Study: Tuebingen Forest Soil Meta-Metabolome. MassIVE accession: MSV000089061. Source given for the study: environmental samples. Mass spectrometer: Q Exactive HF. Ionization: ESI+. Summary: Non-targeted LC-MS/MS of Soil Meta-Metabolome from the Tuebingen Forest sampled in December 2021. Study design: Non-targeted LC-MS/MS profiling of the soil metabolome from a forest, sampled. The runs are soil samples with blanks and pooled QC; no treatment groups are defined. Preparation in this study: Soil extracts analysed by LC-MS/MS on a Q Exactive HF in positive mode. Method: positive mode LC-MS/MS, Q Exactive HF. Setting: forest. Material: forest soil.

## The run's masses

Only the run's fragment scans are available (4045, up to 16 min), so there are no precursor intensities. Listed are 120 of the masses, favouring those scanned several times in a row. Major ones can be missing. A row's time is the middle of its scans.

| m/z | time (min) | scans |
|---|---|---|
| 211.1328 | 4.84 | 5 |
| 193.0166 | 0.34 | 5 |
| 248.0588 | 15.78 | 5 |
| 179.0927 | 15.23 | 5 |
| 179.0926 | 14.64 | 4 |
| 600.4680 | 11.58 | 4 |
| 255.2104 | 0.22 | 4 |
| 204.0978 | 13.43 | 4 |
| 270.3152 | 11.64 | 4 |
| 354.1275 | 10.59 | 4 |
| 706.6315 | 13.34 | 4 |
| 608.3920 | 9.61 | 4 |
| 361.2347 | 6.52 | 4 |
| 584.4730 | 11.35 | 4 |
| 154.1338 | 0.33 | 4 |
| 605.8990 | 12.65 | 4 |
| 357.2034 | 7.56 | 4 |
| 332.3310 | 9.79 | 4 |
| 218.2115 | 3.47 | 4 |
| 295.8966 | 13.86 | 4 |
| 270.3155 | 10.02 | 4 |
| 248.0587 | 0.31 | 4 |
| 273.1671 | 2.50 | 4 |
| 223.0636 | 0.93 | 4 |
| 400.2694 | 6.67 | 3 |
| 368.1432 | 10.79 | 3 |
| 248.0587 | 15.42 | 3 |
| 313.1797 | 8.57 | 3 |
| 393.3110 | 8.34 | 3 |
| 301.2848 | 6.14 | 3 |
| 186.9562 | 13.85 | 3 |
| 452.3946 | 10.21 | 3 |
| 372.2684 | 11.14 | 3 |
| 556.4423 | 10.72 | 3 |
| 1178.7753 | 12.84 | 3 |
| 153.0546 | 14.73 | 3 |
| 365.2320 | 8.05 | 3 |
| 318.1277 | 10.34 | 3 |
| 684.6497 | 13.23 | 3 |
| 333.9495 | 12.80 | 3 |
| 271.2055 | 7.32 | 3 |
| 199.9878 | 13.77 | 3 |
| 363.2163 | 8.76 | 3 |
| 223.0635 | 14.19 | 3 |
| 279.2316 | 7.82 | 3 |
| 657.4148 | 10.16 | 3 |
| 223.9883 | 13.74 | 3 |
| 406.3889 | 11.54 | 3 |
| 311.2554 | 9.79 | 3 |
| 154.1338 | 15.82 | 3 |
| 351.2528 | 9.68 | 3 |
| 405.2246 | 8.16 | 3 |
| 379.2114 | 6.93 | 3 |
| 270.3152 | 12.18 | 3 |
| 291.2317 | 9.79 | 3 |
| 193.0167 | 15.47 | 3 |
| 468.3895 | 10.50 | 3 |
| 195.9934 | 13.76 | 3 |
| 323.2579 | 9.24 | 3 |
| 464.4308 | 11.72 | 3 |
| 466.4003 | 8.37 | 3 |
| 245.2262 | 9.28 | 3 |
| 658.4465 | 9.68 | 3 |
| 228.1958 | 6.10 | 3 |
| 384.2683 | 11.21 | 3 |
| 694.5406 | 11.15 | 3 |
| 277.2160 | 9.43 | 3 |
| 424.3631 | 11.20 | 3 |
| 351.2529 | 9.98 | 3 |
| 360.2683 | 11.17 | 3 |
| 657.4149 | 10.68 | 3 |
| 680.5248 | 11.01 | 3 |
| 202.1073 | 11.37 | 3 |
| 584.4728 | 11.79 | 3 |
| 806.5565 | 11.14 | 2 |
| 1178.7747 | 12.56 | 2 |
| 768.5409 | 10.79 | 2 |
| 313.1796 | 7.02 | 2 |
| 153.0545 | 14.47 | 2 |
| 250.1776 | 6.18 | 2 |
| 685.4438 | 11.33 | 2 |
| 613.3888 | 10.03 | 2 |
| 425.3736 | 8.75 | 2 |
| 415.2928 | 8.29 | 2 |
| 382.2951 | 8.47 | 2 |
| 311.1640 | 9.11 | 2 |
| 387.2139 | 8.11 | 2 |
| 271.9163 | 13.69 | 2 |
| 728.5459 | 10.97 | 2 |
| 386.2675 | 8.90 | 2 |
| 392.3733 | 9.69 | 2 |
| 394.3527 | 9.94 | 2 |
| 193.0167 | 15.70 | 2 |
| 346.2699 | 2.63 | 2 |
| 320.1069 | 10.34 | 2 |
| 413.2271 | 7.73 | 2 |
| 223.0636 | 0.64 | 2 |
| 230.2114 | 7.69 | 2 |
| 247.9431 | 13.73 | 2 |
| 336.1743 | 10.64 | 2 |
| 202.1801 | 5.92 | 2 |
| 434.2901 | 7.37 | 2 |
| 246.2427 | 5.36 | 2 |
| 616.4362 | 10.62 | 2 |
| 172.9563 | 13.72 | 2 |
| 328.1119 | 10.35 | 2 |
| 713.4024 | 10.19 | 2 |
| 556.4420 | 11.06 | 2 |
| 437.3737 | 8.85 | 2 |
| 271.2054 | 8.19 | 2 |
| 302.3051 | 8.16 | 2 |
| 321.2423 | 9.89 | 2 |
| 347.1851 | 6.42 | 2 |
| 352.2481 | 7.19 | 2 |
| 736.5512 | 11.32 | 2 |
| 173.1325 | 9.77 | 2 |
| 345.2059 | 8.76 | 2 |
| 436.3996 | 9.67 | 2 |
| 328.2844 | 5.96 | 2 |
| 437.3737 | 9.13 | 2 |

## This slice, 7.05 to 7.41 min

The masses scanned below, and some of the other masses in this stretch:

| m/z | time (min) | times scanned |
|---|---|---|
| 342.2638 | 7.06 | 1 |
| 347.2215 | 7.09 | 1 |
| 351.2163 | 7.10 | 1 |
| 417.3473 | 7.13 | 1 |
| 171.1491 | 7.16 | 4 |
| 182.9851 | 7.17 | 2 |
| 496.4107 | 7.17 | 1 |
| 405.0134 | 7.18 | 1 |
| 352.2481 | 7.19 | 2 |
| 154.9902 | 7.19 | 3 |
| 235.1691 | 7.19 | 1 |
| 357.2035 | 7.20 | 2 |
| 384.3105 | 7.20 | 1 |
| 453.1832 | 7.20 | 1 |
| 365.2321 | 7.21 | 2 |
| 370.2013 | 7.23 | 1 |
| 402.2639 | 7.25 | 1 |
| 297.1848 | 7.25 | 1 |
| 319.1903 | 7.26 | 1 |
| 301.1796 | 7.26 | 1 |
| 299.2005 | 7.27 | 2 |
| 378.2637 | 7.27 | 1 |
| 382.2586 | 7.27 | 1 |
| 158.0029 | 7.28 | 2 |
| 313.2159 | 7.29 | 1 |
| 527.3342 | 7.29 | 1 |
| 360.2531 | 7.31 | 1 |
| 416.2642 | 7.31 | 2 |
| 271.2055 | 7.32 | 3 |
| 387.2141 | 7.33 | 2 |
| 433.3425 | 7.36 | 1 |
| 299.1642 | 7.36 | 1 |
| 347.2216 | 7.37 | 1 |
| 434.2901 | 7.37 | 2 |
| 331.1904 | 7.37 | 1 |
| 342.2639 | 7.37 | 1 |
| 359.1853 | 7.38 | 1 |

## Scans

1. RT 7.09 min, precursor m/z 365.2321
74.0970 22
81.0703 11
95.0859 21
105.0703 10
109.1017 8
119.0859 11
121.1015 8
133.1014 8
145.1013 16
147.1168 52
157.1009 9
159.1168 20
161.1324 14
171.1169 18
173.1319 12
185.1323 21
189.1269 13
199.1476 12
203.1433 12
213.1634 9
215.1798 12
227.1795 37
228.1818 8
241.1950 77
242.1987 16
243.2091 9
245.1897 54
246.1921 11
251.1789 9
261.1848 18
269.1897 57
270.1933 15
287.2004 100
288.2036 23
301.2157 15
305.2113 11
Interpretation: C21H33O5+; most likely C21H32O5 as [M+H]+. No structure assigned.
Fragment ions: m/z 81.0703 C6H9+ | m/z 95.0859 C7H11+ | m/z 105.0703 C8H9+ | m/z 109.1017 C8H13+ | m/z 119.0859 C9H11+ | m/z 145.1013 C11H13+ | m/z 147.1168 C11H15+ | m/z 157.1009 C12H13+ | m/z 159.1168 C12H15+ | m/z 161.1324 C12H17+ | m/z 171.1169 C13H15+ | m/z 173.1319 C13H17+ | m/z 185.1323 C14H17+ | m/z 189.1269 C13H17O+ | m/z 199.1476 C15H19+ | m/z 203.1433 C14H19O+ | m/z 213.1634 C16H21+ | m/z 215.1798 C16H23+ | m/z 227.1795 C17H23+ | m/z 241.1950 C18H25+ | m/z 245.1897 C17H25O+ | m/z 251.1789 C19H23+ | m/z 261.1848 C17H25O2+ | m/z 269.1897 C19H25O+ | m/z 287.2004 C19H27O2+ (C2H6O3 lost) | m/z 301.2157 C20H29O2+ (CH2O2 + H2O lost) | m/z 305.2113 C19H29O3+ (C2H4O2 lost)

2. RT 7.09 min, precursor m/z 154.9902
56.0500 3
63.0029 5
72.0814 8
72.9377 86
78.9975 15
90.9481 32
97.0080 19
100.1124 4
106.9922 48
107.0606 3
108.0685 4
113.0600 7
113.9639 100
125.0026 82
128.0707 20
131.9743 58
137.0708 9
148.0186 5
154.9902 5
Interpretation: Likely iron adduct ion: FeC4H7N2O+.

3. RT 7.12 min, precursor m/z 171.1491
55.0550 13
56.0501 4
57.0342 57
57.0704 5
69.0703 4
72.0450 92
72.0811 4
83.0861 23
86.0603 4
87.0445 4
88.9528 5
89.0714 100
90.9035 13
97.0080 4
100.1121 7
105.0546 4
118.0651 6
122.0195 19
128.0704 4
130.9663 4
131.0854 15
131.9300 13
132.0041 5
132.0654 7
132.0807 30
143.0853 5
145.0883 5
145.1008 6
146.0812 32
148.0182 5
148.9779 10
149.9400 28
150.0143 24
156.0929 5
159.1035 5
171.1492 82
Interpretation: C9H19N2O+; most likely C9H18N2O as [M+H]+. No structure assigned.
Fragment ions: m/z 55.0550 C4H7+ | m/z 57.0342 C3H5O+ | m/z 57.0704 C4H9+ | m/z 72.0450 C3H6NO+ (C6H13N lost) | m/z 83.0861 C6H11+ (C3H8N2O lost) | m/z 86.0603 C4H8NO+ (C5H11N lost) | m/z 89.0714 C3H9N2O+ (C6H10 lost) | m/z 100.1121 C6H14N+ (C3H5NO lost) | m/z 171.1492 precursor

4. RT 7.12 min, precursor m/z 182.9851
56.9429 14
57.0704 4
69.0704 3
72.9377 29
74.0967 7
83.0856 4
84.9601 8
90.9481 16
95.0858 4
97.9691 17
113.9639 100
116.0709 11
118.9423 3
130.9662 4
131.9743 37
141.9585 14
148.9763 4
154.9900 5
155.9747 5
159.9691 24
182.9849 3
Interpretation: Likely inorganic or metal-containing ion.

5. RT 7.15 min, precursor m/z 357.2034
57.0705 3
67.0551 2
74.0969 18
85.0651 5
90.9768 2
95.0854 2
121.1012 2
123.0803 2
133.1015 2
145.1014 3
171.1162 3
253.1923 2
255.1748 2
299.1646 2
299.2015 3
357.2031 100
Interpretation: C20H30NaO4+; most likely C20H30O4 as [M+Na]+. No structure assigned. A better scan would help confirm this.
Fragment ions: m/z 57.0705 C4H9+ | m/z 67.0551 C5H7+ | m/z 85.0651 C5H9O+ | m/z 95.0854 C7H11+ | m/z 123.0803 C8H11O+ | m/z 145.1014 C11H13+ | m/z 171.1162 C13H15+ | m/z 255.1748 C18H23O+ | m/z 299.2015 C20H27O2+ | m/z 357.2031 precursor

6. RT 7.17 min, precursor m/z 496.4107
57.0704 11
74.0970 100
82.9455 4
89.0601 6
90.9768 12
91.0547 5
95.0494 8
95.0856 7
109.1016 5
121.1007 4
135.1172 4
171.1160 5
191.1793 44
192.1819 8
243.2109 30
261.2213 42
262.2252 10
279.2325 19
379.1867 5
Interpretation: Tentative formulas, best first: C28H54N3O4+, score 0.75. The first would be C28H53N3O4 as [M+H]+. If C28H54N3O4+: fragments: 279.2325 C18H31O2+, 261.2213 C18H29O+, 243.2109 C18H27+, 191.1793 C14H23+, 135.1172 C10H15+, 109.1016 C8H13+, 95.0856 C7H11+, 95.0494 C6H7O+, 91.0547 C7H7+, 74.0970 C4H12N+, 57.0704 C4H9+.

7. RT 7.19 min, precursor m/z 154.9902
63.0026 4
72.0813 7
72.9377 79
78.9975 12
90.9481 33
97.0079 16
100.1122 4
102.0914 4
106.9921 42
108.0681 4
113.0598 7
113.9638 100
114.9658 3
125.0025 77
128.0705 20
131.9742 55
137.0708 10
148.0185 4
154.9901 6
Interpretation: Likely iron adduct ion: FeC4H7N2O+.

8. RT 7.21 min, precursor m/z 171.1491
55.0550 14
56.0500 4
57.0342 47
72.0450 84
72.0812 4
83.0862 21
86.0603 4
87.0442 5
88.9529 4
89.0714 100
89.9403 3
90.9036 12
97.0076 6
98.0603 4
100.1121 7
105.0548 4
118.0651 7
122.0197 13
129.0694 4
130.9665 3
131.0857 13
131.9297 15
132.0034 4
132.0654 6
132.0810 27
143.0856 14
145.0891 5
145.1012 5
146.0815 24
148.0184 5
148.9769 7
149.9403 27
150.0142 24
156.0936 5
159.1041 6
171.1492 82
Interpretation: C9H19N2O+; most likely C9H18N2O as [M+H]+. No structure assigned.
Fragment ions: m/z 55.0550 C4H7+ | m/z 57.0342 C3H5O+ | m/z 72.0450 C3H6NO+ (C6H13N lost) | m/z 83.0862 C6H11+ (C3H8N2O lost) | m/z 86.0603 C4H8NO+ (C5H11N lost) | m/z 89.0714 C3H9N2O+ (C6H10 lost) | m/z 98.0603 C5H8NO+ (C4H11N lost) | m/z 100.1121 C6H14N+ (C3H5NO lost) | m/z 171.1492 precursor

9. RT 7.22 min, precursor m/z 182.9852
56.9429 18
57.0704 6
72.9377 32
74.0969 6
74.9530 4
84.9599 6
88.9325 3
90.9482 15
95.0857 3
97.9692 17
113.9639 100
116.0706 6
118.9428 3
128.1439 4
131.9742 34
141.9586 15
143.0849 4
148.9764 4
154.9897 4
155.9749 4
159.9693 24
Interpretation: Likely inorganic or metal-containing ion.

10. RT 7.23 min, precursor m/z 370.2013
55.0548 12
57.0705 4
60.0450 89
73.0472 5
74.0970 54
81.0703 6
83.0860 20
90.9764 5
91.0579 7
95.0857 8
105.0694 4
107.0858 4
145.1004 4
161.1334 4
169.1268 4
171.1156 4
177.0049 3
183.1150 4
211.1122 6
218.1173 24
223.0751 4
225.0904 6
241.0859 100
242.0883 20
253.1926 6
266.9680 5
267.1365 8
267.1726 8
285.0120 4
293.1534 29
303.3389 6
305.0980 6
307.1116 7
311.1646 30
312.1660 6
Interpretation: Composition C22H28NO4+; not identified further.
Fragment ions: m/z 55.0548 C4H7+ | m/z 57.0705 C4H9+ | m/z 60.0450 C2H6NO+ | m/z 74.0970 C4H12N+ | m/z 81.0703 C6H9+ | m/z 83.0860 C6H11+ | m/z 95.0857 C7H11+ | m/z 107.0858 C8H11+ | m/z 145.1004 C11H13+ | m/z 161.1334 C12H17+ | m/z 211.1122 C15H15O+ | m/z 218.1173 C13H16NO2+ | m/z 223.0751 C15H11O2+ | m/z 225.0904 C15H13O2+ | m/z 241.0859 C15H13O3+ | m/z 293.1534 C20H21O2+ (C2H7NO2 lost) | m/z 311.1646 C20H23O3+ (C2H5NO lost)

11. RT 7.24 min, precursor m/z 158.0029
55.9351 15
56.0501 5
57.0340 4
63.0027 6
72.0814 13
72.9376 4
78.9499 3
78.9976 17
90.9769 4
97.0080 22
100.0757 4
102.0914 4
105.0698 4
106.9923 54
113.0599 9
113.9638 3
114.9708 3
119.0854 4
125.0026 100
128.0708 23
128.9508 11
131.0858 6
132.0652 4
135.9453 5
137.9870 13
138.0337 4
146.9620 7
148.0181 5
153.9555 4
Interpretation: Unknown.

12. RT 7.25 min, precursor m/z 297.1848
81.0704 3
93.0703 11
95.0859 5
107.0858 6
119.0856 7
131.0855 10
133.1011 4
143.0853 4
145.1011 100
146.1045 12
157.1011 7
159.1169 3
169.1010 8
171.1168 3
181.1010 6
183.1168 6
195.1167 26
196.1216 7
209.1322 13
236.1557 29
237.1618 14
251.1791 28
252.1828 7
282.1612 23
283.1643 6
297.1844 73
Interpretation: Composition C20H25O2+; not identified further.
Fragment ions: m/z 93.0703 C7H9+ | m/z 95.0859 C7H11+ | m/z 107.0858 C8H11+ | m/z 119.0856 C9H11+ | m/z 131.0855 C10H11+ | m/z 145.1011 C11H13+ | m/z 157.1011 C12H13+ | m/z 169.1010 C13H13+ | m/z 181.1010 C14H13+ | m/z 183.1168 C14H15+ | m/z 195.1167 C15H15+ | m/z 209.1322 C16H17+ (C4H8O2 lost) | m/z 236.1557 C18H20+• | m/z 251.1791 C19H23+ (CH2O2 lost) | m/z 282.1612 C19H22O2+• | m/z 297.1844 precursor

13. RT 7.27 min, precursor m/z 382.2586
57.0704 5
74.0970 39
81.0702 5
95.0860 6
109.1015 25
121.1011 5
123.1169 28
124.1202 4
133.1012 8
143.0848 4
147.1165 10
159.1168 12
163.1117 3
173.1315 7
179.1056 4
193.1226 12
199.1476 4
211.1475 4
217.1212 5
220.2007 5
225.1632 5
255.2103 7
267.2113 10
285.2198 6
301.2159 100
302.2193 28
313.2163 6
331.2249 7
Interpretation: Ion formula probably C21H36NO5+.
Fragment ions: m/z 57.0704 C4H9+ | m/z 81.0702 C6H9+ | m/z 95.0860 C7H11+ | m/z 109.1015 C8H13+ | m/z 123.1169 C9H15+ | m/z 147.1165 C11H15+ | m/z 159.1168 C12H15+ | m/z 193.1226 C12H17O2+ | m/z 199.1476 C15H19+ | m/z 255.2103 C19H27+ | m/z 267.2113 C20H27+ | m/z 301.2159 C20H29O2+

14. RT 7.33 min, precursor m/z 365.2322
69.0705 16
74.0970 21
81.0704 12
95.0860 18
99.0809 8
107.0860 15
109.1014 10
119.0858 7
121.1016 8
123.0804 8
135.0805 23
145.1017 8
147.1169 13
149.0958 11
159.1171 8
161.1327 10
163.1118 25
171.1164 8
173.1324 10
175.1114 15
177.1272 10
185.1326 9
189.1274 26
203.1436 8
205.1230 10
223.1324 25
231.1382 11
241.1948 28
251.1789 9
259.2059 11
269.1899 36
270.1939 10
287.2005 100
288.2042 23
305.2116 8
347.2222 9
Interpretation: C21H33O5+; most likely C21H32O5 as [M+H]+. No structure assigned.
Fragment ions: m/z 69.0705 C5H9+ | m/z 81.0704 C6H9+ | m/z 95.0860 C7H11+ | m/z 99.0809 C6H11O+ | m/z 107.0860 C8H11+ | m/z 109.1014 C8H13+ | m/z 119.0858 C9H11+ | m/z 123.0804 C8H11O+ | m/z 135.0805 C9H11O+ | m/z 145.1017 C11H13+ | m/z 147.1169 C11H15+ | m/z 149.0958 C10H13O+ | m/z 159.1171 C12H15+ | m/z 161.1327 C12H17+ | m/z 163.1118 C11H15O+ | m/z 171.1164 C13H15+ | m/z 173.1324 C13H17+ | m/z 175.1114 C12H15O+ | m/z 177.1272 C12H17O+ | m/z 185.1326 C14H17+ | m/z 189.1274 C13H17O+ | m/z 203.1436 C14H19O+ | m/z 205.1230 C13H17O2+ | m/z 223.1324 C13H19O3+ | m/z 231.1382 C15H19O2+ | m/z 241.1948 C18H25+ | m/z 251.1789 C19H23+ | m/z 259.2059 C18H27O+ | m/z 269.1899 C19H25O+ | m/z 287.2005 C19H27O2+ (C2H6O3 lost) | m/z 305.2116 C19H29O3+ (C2H4O2 lost) | m/z 347.2222 C21H31O4+ (H2O lost)

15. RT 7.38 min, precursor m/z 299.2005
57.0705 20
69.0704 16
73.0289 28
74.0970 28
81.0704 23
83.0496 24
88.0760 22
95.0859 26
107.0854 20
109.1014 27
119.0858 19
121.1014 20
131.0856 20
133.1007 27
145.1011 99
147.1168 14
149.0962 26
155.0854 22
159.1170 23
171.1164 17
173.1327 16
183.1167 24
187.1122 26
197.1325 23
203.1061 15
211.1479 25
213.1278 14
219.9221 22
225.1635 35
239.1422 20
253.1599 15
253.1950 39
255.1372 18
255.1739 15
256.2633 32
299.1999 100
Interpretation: Composition C20H27O2+; not identified further.
Structure candidates for C20H28O3 [M+H-H2O]+, most likely first: 0.14 CC(C)(O)c1ccc2c(c1)CCC1C(C)(C(=O)O)CCCC21C | 0.03 C=C1CC23CC1CC=C2C1(C)CCCC(C)(C(=O)O)C1CC3O | 0.83 other
Fragment ions: m/z 57.0705 C4H9+ | m/z 69.0704 C5H9+ | m/z 73.0289 C3H5O2+ | m/z 81.0704 C6H9+ | m/z 83.0496 C5H7O+ | m/z 95.0859 C7H11+ | m/z 107.0854 C8H11+ | m/z 109.1014 C8H13+ | m/z 119.0858 C9H11+ | m/z 131.0856 C10H11+ | m/z 145.1011 C11H13+ | m/z 147.1168 C11H15+ | m/z 149.0962 C10H13O+ | m/z 155.0854 C12H11+ | m/z 159.1170 C12H15+ | m/z 171.1164 C13H15+ | m/z 173.1327 C13H17+ | m/z 183.1167 C14H15+ | m/z 187.1122 C13H15O+ | m/z 197.1325 C15H17+ | m/z 203.1061 C13H15O2+ (C7H12 lost) | m/z 211.1479 C16H19+ (C4H8O2 lost) | m/z 213.1278 C15H17O+ (C5H10O lost) | m/z 225.1635 C17H21+ (C3H6O2 lost) | m/z 253.1599 C18H21O+ (C2H6O lost) | m/z 253.1950 C19H25+ (CH2O2 lost) | m/z 255.1739 C18H23O+ (C2H4O lost) | m/z 299.1999 precursor

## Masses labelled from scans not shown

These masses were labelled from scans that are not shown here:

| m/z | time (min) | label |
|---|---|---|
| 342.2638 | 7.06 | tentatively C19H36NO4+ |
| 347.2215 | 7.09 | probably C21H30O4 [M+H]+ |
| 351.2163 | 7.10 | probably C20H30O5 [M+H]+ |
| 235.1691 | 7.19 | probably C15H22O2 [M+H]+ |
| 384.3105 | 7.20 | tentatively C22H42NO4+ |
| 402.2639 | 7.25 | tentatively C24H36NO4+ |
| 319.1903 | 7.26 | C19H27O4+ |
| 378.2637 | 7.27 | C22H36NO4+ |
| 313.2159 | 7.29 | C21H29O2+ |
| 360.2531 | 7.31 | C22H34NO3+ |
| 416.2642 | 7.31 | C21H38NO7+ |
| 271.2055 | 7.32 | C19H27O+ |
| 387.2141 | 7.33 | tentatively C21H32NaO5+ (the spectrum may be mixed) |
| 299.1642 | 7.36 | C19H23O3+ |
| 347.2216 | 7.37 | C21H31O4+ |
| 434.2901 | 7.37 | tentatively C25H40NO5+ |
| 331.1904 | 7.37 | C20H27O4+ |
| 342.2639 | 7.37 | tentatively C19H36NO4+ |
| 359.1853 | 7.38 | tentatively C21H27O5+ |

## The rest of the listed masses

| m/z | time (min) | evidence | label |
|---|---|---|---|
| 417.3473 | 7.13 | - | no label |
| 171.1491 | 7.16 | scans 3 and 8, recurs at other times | probably C9H18N2O [M+H]+ (perhaps background, or a peak's tail) |
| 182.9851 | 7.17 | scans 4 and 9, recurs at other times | probably an inorganic or metal-containing ion (perhaps background, or a peak's tail) |
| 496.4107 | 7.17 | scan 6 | no label |
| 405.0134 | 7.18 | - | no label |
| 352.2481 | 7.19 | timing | probably [M+NH4]+ of the molecule that gives 357.2035 (C20H30O4) |
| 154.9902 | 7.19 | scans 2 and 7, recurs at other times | probably an iron adduct ion (perhaps background, or a peak's tail) |
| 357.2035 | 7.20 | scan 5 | probably C20H30O4 [M+Na]+ |
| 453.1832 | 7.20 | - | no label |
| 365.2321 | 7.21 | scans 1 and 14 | probably C21H32O5 [M+H]+ |
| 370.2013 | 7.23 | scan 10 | C22H28NO4+ |
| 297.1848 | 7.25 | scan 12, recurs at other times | C20H25O2+ (perhaps background, or a peak's tail) |
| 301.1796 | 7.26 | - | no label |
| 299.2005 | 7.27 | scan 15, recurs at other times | C20H27O2+ (perhaps background, or a peak's tail) |
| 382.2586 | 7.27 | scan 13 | tentatively C21H36NO5+ |
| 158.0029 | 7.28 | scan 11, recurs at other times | no label (perhaps background, or a peak's tail) |
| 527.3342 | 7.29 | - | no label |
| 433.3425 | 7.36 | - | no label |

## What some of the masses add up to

- At 7.20 min, 2 masses probably come from one molecule, C20H30O4: 357.2035 [M+Na]+ and 352.2481 [M+NH4]+.